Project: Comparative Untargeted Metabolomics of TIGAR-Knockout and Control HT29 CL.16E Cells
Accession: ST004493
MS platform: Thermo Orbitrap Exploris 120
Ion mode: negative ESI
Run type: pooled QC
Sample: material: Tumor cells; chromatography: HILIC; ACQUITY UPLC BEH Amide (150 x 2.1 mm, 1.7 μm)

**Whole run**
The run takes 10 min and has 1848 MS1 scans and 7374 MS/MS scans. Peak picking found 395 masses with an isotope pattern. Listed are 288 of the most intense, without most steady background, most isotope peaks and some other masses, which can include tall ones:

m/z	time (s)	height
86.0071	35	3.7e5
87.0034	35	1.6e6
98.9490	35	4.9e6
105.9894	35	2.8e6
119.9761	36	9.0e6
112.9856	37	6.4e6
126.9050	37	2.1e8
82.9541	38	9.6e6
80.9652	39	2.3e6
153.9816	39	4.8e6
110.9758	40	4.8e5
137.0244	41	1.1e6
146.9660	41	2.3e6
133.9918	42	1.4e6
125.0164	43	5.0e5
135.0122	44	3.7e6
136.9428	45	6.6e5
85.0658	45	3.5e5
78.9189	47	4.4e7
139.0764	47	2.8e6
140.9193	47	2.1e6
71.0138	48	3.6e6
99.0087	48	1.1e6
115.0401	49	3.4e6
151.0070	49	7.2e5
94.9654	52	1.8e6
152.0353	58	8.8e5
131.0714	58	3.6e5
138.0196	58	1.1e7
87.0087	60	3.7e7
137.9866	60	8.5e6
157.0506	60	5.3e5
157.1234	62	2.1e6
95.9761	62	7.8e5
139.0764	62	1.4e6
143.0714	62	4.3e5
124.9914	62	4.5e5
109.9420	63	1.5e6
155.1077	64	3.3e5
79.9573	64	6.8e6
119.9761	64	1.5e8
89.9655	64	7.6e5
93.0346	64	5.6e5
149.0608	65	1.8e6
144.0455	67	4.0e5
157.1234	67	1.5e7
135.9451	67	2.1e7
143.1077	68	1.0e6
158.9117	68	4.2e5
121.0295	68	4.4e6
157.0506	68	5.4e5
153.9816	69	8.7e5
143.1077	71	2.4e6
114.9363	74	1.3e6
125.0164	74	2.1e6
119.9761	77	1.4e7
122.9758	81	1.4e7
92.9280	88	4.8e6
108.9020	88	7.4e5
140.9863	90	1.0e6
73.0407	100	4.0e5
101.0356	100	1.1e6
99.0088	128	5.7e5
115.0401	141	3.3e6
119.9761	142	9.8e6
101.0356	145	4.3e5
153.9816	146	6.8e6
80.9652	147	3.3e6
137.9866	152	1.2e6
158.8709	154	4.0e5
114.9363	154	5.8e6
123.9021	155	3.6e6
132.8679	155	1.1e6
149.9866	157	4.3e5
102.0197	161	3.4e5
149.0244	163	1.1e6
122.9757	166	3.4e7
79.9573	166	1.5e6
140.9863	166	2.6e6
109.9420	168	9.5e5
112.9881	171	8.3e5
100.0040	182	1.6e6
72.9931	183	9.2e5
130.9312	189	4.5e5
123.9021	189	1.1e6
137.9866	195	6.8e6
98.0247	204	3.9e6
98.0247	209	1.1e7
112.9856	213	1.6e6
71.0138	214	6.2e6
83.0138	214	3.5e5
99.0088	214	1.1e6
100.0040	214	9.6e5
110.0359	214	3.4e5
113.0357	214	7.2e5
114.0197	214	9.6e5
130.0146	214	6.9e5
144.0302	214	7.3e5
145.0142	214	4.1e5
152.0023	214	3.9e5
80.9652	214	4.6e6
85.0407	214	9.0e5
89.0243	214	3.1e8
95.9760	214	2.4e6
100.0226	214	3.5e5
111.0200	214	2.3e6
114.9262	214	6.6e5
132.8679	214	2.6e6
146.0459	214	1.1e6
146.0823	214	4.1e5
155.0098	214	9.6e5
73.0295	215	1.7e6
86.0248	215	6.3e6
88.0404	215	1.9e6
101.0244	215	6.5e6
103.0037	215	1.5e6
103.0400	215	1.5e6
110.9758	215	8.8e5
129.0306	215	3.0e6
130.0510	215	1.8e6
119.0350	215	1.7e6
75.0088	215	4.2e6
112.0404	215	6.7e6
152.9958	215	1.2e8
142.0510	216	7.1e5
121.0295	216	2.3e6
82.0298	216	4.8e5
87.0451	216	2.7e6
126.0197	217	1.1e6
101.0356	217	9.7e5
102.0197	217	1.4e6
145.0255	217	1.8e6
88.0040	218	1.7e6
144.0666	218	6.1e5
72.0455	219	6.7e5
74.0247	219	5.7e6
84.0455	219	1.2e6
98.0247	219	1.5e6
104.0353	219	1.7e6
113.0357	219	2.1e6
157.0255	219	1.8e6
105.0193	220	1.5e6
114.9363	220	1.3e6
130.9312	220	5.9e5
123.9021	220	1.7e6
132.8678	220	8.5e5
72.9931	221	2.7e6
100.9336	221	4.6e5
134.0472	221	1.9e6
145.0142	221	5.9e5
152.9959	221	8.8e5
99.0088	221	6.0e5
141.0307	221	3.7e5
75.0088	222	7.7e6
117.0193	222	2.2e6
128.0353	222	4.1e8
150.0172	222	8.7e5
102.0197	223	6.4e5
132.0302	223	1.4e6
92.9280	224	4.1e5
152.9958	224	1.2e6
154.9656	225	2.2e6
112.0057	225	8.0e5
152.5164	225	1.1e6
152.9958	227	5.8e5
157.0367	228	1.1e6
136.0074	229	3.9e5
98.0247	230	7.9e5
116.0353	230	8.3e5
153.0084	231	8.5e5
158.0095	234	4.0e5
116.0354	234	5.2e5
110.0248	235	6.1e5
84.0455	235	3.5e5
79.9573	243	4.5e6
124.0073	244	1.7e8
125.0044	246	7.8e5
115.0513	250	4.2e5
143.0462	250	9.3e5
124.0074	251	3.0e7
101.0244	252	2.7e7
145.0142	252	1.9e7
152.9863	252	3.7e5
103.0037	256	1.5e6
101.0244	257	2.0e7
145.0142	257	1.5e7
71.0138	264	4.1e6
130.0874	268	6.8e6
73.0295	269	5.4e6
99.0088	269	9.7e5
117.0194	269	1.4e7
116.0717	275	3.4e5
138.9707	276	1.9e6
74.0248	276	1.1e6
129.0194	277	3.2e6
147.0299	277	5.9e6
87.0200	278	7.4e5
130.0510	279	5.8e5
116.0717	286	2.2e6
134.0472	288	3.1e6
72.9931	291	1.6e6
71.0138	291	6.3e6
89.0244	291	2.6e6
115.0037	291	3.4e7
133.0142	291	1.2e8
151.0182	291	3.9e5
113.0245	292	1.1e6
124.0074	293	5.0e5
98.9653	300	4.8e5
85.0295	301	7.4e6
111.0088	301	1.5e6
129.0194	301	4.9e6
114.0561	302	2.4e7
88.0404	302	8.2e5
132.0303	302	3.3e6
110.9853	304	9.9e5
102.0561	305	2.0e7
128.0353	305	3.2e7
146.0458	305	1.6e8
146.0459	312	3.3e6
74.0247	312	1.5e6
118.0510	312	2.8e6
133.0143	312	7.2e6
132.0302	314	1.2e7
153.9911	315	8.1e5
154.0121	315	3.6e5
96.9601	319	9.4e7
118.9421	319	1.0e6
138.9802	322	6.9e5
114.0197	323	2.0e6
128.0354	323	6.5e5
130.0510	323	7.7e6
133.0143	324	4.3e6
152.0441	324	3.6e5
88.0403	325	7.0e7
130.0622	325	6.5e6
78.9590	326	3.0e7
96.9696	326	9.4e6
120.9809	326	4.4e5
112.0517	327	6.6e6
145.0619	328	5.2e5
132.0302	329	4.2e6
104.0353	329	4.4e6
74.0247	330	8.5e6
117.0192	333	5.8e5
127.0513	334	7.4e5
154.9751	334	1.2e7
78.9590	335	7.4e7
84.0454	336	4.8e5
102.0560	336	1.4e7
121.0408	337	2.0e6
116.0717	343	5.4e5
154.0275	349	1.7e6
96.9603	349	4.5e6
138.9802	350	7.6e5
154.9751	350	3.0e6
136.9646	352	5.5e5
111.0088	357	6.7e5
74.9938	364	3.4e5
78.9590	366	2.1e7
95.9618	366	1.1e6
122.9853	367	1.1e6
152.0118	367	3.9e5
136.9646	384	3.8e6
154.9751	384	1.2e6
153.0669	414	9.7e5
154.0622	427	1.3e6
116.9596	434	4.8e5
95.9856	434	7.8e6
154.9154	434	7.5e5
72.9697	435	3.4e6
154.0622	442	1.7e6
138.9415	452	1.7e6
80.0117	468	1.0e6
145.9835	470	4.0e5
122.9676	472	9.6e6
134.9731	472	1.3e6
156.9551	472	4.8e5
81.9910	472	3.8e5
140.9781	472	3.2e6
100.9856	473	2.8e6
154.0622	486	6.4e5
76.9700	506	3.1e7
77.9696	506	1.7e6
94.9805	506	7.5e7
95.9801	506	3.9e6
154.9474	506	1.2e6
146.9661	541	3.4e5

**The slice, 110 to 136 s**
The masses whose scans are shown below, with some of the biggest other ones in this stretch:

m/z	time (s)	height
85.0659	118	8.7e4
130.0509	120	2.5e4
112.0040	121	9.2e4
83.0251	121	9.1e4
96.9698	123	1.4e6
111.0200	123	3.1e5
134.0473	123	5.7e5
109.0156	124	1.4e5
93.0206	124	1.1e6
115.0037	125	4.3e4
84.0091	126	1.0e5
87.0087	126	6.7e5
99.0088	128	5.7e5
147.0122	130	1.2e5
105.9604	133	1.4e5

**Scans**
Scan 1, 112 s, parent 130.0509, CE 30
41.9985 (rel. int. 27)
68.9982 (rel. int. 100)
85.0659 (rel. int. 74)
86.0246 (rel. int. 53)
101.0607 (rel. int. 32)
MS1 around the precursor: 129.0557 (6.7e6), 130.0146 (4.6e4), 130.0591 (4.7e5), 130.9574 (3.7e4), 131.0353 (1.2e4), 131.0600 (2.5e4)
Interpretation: The ion is C5H8NO3-.
Peak assignments:
41.9985 CNO- (loss of C4H8O2)
68.9982 C3HO2- (loss of C2H7NO)
86.0246 C3H4NO2- (loss of C2H4O)

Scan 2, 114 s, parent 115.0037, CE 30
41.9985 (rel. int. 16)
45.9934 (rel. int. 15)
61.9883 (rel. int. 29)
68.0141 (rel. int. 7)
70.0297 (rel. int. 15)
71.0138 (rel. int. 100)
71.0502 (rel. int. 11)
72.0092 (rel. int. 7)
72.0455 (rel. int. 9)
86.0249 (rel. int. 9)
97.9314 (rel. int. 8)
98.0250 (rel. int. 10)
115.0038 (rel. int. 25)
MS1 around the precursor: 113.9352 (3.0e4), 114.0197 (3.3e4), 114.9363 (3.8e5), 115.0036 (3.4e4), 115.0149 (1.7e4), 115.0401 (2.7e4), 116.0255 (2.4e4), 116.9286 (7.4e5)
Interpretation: The ion is C4H3O4-.
Peak assignments:
71.0138 C3H3O2- (loss of CO2)
115.0038 C4H3O4- (precursor)

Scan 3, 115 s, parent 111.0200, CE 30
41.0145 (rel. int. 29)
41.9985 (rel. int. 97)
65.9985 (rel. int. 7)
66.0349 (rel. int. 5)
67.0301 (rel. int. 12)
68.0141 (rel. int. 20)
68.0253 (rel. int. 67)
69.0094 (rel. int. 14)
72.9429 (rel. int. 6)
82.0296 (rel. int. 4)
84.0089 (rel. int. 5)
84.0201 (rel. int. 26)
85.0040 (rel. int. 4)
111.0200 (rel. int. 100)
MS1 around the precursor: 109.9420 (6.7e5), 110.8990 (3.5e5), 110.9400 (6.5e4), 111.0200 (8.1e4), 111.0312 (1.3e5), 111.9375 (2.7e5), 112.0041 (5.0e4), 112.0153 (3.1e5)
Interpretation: The ion is C4H3N2O2-.
Peak assignments:
41.9985 CNO- (loss of C3H3NO)
65.9985 C3NO- (loss of CH3NO)
67.0301 C3H3N2- (loss of CO2)
68.0141 C3H2NO- (loss of HNCO)
69.0094 C2HN2O- (loss of C2H2O)
84.0089 C3H2NO2- (loss of HCN)
85.0040 C2HN2O2- (loss of C2H2)
111.0200 C4H3N2O2- (precursor)

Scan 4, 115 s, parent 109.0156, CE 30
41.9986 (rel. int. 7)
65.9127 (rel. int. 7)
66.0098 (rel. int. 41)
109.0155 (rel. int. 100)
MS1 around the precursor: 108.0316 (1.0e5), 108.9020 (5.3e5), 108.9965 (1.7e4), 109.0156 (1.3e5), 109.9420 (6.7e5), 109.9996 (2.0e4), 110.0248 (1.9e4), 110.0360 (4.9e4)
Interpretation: Likely formula C3H2N4O ([M-H]-, ion C3HN4O-).
Peak assignments:
41.9986 CNO- (loss of C2HN3)
109.0155 C3HN4O- (precursor)

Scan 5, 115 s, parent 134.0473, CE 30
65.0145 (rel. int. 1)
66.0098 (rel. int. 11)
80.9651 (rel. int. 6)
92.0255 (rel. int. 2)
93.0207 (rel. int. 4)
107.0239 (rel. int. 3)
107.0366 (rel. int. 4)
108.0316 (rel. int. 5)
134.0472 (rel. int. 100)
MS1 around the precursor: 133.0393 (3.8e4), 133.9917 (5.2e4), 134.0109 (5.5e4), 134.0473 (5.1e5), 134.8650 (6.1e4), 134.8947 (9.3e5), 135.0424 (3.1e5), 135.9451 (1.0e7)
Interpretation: Likely formula C5H5N5 ([M-H]-, ion C5H4N5-).
Peak assignments:
65.0145 C3HN2- (loss of C2H3N3)
92.0255 C4H2N3- (loss of CH2N2)
107.0366 C4H3N4- (loss of HCN)
134.0472 C5H4N5- (precursor)

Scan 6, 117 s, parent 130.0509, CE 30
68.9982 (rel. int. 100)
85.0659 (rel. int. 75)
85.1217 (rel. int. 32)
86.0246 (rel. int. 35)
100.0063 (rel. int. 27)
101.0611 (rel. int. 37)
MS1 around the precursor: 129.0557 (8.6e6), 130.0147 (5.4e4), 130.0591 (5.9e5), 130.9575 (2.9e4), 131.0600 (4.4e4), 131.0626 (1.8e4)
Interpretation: The ion is C5H8NO3-. The spectrum may be mixed.

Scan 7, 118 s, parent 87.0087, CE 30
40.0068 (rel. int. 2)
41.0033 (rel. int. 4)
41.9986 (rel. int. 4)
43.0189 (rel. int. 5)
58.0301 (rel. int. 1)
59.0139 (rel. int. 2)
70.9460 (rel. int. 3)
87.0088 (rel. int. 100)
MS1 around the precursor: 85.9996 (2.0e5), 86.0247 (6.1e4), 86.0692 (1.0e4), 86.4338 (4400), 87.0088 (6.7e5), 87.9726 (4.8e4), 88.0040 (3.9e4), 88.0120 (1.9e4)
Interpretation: The ion is C3H3O3-.
Peak assignments:
41.0033 C2HO- (loss of CH2O2)
43.0189 C2H3O- (loss of CO2)
59.0139 C2H3O2- (loss of CO)
87.0088 C3H3O3- (precursor)

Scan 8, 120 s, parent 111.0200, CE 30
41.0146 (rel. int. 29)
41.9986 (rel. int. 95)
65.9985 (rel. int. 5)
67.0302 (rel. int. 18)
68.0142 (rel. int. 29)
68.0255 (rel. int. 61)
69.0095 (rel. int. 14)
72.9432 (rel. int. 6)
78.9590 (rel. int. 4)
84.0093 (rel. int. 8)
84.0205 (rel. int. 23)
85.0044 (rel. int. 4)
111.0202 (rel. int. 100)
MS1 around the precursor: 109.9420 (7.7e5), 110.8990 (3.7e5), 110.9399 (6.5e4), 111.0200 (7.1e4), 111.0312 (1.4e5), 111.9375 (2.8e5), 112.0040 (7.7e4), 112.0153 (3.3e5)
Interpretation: The ion is C4H3N2O2-.
Peak assignments:
41.9986 CNO- (loss of C3H3NO)
65.9985 C3NO- (loss of CH3NO)
67.0302 C3H3N2- (loss of CO2)
68.0142 C3H2NO- (loss of HNCO)
69.0095 C2HN2O- (loss of C2H2O)
84.0093 C3H2NO2- (loss of HCN)
85.0044 C2HN2O2- (loss of C2H2)
111.0202 C4H3N2O2- (precursor)

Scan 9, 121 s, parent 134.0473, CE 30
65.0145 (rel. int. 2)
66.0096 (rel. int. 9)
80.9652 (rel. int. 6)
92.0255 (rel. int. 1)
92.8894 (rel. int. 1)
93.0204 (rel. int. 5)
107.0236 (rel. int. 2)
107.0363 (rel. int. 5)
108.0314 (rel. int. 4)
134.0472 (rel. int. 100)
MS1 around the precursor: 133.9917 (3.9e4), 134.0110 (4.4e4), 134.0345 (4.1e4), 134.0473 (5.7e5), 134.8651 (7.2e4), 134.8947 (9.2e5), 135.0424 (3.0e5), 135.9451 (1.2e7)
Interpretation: Likely formula C5H5N5 ([M-H]-, ion C5H4N5-).
Peak assignments:
65.0145 C3HN2- (loss of C2H3N3)
92.0255 C4H2N3- (loss of CH2N2)
107.0363 C4H3N4- (loss of HCN)
134.0472 C5H4N5- (precursor)

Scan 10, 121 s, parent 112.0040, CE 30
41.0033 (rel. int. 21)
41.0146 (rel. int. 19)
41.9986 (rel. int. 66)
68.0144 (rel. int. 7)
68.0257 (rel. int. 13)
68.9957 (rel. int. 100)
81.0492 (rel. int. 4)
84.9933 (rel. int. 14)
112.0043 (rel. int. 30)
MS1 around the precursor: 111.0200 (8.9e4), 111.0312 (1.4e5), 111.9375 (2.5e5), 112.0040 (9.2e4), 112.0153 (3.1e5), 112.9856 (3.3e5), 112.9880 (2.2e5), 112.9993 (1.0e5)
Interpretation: The ion is C4H2NO3-. The spectrum may be mixed.

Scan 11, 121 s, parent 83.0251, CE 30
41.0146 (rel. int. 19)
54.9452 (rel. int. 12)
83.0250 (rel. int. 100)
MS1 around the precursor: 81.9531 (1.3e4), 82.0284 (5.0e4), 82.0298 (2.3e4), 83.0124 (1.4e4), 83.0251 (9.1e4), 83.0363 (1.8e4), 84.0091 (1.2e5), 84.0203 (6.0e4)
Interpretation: The ion is C3H3N2O-. Another ion of the same compound would help confirm this.

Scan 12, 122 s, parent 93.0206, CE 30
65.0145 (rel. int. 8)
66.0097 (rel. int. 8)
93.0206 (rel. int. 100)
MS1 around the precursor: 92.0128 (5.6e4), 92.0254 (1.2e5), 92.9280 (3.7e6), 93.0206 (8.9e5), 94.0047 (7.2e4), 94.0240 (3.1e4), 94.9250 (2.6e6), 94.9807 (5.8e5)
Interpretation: Likely formula C3H2N4 ([M-H]-, ion C3HN4-).
Ranked candidates for C3H2N4 [M-H]-:
2H-triazole-4-carbonitrile, N#Cc1cn[nH]n1, p=0.24
hydrazonomalononitrile, N#CC(C#N)=NN, p=0.10
1H-1,2,4-triazole-5-carbonitrile, N#Cc1ncn[nH]1, p=0.09
none of these, p=0.57

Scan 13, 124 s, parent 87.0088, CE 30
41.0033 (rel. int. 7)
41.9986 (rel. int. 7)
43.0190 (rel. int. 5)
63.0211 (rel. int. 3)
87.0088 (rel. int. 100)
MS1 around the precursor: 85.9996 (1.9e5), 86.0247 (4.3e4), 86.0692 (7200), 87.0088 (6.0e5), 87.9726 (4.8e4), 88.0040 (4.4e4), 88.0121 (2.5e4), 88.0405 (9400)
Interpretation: The ion is C3H3O3-.
Peak assignments:
41.0033 C2HO- (loss of CH2O2)
43.0190 C2H3O- (loss of CO2)
87.0088 C3H3O3- (precursor)

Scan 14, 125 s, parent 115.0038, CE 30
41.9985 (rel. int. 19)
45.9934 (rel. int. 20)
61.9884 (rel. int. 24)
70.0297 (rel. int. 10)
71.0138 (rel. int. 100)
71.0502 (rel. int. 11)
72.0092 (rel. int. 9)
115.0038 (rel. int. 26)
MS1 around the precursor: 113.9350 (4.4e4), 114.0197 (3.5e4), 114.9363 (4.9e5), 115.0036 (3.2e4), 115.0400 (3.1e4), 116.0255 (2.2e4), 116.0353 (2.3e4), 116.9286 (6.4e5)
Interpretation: The ion is C4H3O4-.
Peak assignments:
71.0138 C3H3O2- (loss of CO2)
115.0038 C4H3O4- (precursor)

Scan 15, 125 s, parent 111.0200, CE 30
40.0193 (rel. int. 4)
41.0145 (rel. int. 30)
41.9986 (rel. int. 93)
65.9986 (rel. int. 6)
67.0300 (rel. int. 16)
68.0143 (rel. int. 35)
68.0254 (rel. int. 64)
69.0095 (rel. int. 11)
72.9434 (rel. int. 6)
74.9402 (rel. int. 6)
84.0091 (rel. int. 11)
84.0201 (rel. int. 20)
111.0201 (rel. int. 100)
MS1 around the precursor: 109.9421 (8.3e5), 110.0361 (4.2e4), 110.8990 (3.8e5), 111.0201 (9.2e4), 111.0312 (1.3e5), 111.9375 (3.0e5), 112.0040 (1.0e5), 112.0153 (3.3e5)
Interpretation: The ion is C4H3N2O2-.
Peak assignments:
40.0193 C2H2N- (loss of C2HNO2)
41.9986 CNO- (loss of C3H3NO)
65.9986 C3NO- (loss of CH3NO)
67.0300 C3H3N2- (loss of CO2)
68.0143 C3H2NO- (loss of HNCO)
69.0095 C2HN2O- (loss of C2H2O)
84.0091 C3H2NO2- (loss of HCN)
111.0201 C4H3N2O2- (precursor)

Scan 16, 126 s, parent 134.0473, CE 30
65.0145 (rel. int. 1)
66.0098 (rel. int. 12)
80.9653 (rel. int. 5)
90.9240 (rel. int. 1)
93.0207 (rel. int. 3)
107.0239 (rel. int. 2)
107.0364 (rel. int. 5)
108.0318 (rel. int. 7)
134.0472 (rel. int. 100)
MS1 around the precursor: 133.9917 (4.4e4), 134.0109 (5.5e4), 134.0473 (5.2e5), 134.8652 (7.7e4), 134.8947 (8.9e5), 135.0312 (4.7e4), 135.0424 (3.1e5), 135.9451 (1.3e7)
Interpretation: Likely formula C5H5N5 ([M-H]-, ion C5H4N5-).
Peak assignments:
65.0145 C3HN2- (loss of C2H3N3)
107.0364 C4H3N4- (loss of HCN)
134.0472 C5H4N5- (precursor)

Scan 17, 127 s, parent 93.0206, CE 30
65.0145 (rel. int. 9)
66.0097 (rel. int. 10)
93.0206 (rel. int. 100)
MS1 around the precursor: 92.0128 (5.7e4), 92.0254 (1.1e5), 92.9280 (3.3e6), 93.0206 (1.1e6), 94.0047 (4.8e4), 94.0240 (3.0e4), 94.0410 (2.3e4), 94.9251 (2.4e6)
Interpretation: Likely formula C3H2N4 ([M-H]-, ion C3HN4-).
Ranked candidates for C3H2N4 [M-H]-:
2H-triazole-4-carbonitrile, N#Cc1cn[nH]n1, p=0.24
hydrazonomalononitrile, N#CC(C#N)=NN, p=0.10
1H-1,2,4-triazole-5-carbonitrile, N#Cc1ncn[nH]1, p=0.09
none of these, p=0.57

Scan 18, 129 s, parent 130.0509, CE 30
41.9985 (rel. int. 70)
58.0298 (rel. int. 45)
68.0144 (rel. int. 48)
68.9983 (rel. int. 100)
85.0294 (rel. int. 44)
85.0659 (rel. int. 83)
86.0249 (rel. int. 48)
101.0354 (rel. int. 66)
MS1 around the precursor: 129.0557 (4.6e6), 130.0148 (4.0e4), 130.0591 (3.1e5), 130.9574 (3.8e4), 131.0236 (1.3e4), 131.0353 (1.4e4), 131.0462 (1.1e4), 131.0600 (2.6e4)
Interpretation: The ion is C5H8NO3-.
Peak assignments:
41.9985 CNO- (loss of C4H8O2)
58.0298 C2H4NO- (loss of C3H4O2)
68.0144 C3H2NO- (loss of C2H6O2)
68.9983 C3HO2- (loss of C2H7NO)
85.0294 C4H5O2- (loss of CH3NO)
86.0249 C3H4NO2- (loss of C2H4O)

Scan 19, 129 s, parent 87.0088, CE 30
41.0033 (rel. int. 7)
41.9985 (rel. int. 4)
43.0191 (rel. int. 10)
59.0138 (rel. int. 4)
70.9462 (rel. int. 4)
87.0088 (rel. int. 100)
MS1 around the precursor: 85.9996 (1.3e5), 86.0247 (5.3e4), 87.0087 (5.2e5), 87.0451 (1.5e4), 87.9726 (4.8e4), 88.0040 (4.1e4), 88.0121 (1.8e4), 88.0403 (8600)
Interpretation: The ion is C3H3O3-.
Peak assignments:
41.0033 C2HO- (loss of CH2O2)
43.0191 C2H3O- (loss of CO2)
59.0138 C2H3O2- (loss of CO)
87.0088 C3H3O3- (precursor)

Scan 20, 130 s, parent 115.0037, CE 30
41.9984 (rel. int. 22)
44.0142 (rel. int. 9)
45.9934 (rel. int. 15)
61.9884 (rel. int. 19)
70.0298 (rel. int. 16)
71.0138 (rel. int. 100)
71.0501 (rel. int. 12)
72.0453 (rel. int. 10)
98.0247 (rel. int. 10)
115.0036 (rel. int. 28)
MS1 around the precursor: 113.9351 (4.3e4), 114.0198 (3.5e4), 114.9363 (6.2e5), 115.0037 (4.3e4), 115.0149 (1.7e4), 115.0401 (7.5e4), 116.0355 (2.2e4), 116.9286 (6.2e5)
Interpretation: The ion is C4H3O4-.
Peak assignments:
71.0138 C3H3O2- (loss of CO2)
115.0036 C4H3O4- (precursor)

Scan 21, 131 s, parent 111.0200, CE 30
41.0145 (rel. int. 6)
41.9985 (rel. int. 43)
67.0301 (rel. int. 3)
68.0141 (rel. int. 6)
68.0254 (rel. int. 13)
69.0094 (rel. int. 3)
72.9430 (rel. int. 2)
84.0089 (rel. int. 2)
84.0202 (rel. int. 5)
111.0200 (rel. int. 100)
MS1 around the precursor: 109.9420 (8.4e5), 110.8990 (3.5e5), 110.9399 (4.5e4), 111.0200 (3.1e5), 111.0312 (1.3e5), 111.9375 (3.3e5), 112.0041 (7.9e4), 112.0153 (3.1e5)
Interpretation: Likely formula C4H4N2O2 ([M-H]-, ion C4H3N2O2-).
Ranked candidates for C4H4N2O2 [M-H]-:
Uracil, O=c1cc[nH]c(=O)[nH]1, p=0.19
4-hydroxy-1H-pyrimidin-6-one, O=c1cc(O)nc[nH]1, p=0.11
none of these, p=0.70
Peak assignments:
41.9985 CNO- (loss of C3H3NO)
67.0301 C3H3N2- (loss of CO2)
68.0141 C3H2NO- (loss of HNCO)
69.0094 C2HN2O- (loss of C2H2O)
84.0089 C3H2NO2- (loss of HCN)
111.0200 C4H3N2O2- (precursor)

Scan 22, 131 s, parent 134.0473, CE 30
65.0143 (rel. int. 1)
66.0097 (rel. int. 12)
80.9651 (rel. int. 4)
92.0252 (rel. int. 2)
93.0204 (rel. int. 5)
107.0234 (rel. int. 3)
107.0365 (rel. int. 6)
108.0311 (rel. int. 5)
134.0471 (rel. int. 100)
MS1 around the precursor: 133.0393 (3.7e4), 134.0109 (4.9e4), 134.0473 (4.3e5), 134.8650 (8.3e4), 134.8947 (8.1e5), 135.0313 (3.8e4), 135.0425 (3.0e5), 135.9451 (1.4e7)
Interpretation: Likely formula C5H5N5 ([M-H]-, ion C5H4N5-).
Peak assignments:
65.0143 C3HN2- (loss of C2H3N3)
92.0252 C4H2N3- (loss of CH2N2)
107.0365 C4H3N4- (loss of HCN)
134.0471 C5H4N5- (precursor)

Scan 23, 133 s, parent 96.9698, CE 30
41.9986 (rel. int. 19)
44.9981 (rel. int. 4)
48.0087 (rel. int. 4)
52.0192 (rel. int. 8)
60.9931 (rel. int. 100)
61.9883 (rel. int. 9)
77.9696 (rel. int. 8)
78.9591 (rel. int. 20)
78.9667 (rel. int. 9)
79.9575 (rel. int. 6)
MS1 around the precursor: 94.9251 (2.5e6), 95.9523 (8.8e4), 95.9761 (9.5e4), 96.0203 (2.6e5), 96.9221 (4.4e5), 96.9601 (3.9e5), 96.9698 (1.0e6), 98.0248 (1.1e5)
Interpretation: Precursor loses H2O to 78.9591, HCl to 60.9931. No confident formula. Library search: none.

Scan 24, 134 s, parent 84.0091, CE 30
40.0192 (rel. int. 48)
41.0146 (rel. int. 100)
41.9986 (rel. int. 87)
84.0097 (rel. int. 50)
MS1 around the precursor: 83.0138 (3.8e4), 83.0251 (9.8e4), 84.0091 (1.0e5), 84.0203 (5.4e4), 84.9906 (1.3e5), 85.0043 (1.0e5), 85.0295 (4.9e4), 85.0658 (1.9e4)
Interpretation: Likely formula C3H3NO2 ([M-H]-, ion C3H2NO2-).
Ranked candidates for C3H3NO2 [M-H]-:
Cyanoacetic acid, N#CCC(=O)O, p=0.49
1H-azirine-2-carboxylic acid, O=C(O)C1=CN1, p=0.17
none of these, p=0.34
Peak assignments:
40.0192 C2H2N- (loss of CO2)
41.9986 CNO- (loss of C2H2O)
84.0097 C3H2NO2- (precursor)

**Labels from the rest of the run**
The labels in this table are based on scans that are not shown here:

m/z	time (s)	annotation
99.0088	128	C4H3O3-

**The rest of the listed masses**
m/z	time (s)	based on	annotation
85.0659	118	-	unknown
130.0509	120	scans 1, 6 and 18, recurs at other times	C5H8NO3- (perhaps background, or a peak's tail)
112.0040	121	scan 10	probably C4H2NO3- (the spectrum may be mixed)
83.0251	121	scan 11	probably C3H3N2O-
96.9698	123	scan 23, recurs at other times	unknown (perhaps background, or a peak's tail)
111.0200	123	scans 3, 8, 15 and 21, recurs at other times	probably C4H4N2O2 [M-H]- (perhaps background, or a peak's tail)
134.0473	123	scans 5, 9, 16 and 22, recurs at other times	probably C5H5N5 [M-H]- (perhaps background, or a peak's tail)
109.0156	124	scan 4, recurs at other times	probably C3H2N4O [M-H]- (perhaps background, or a peak's tail)
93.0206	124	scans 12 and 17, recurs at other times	probably C3H2N4 [M-H]- (perhaps background, or a peak's tail)
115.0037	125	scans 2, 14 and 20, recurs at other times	C4H3O4- (perhaps background, or a peak's tail)
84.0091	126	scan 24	probably C3H3NO2 [M-H]-
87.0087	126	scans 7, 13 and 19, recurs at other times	C3H3O3- (perhaps background, or a peak's tail)
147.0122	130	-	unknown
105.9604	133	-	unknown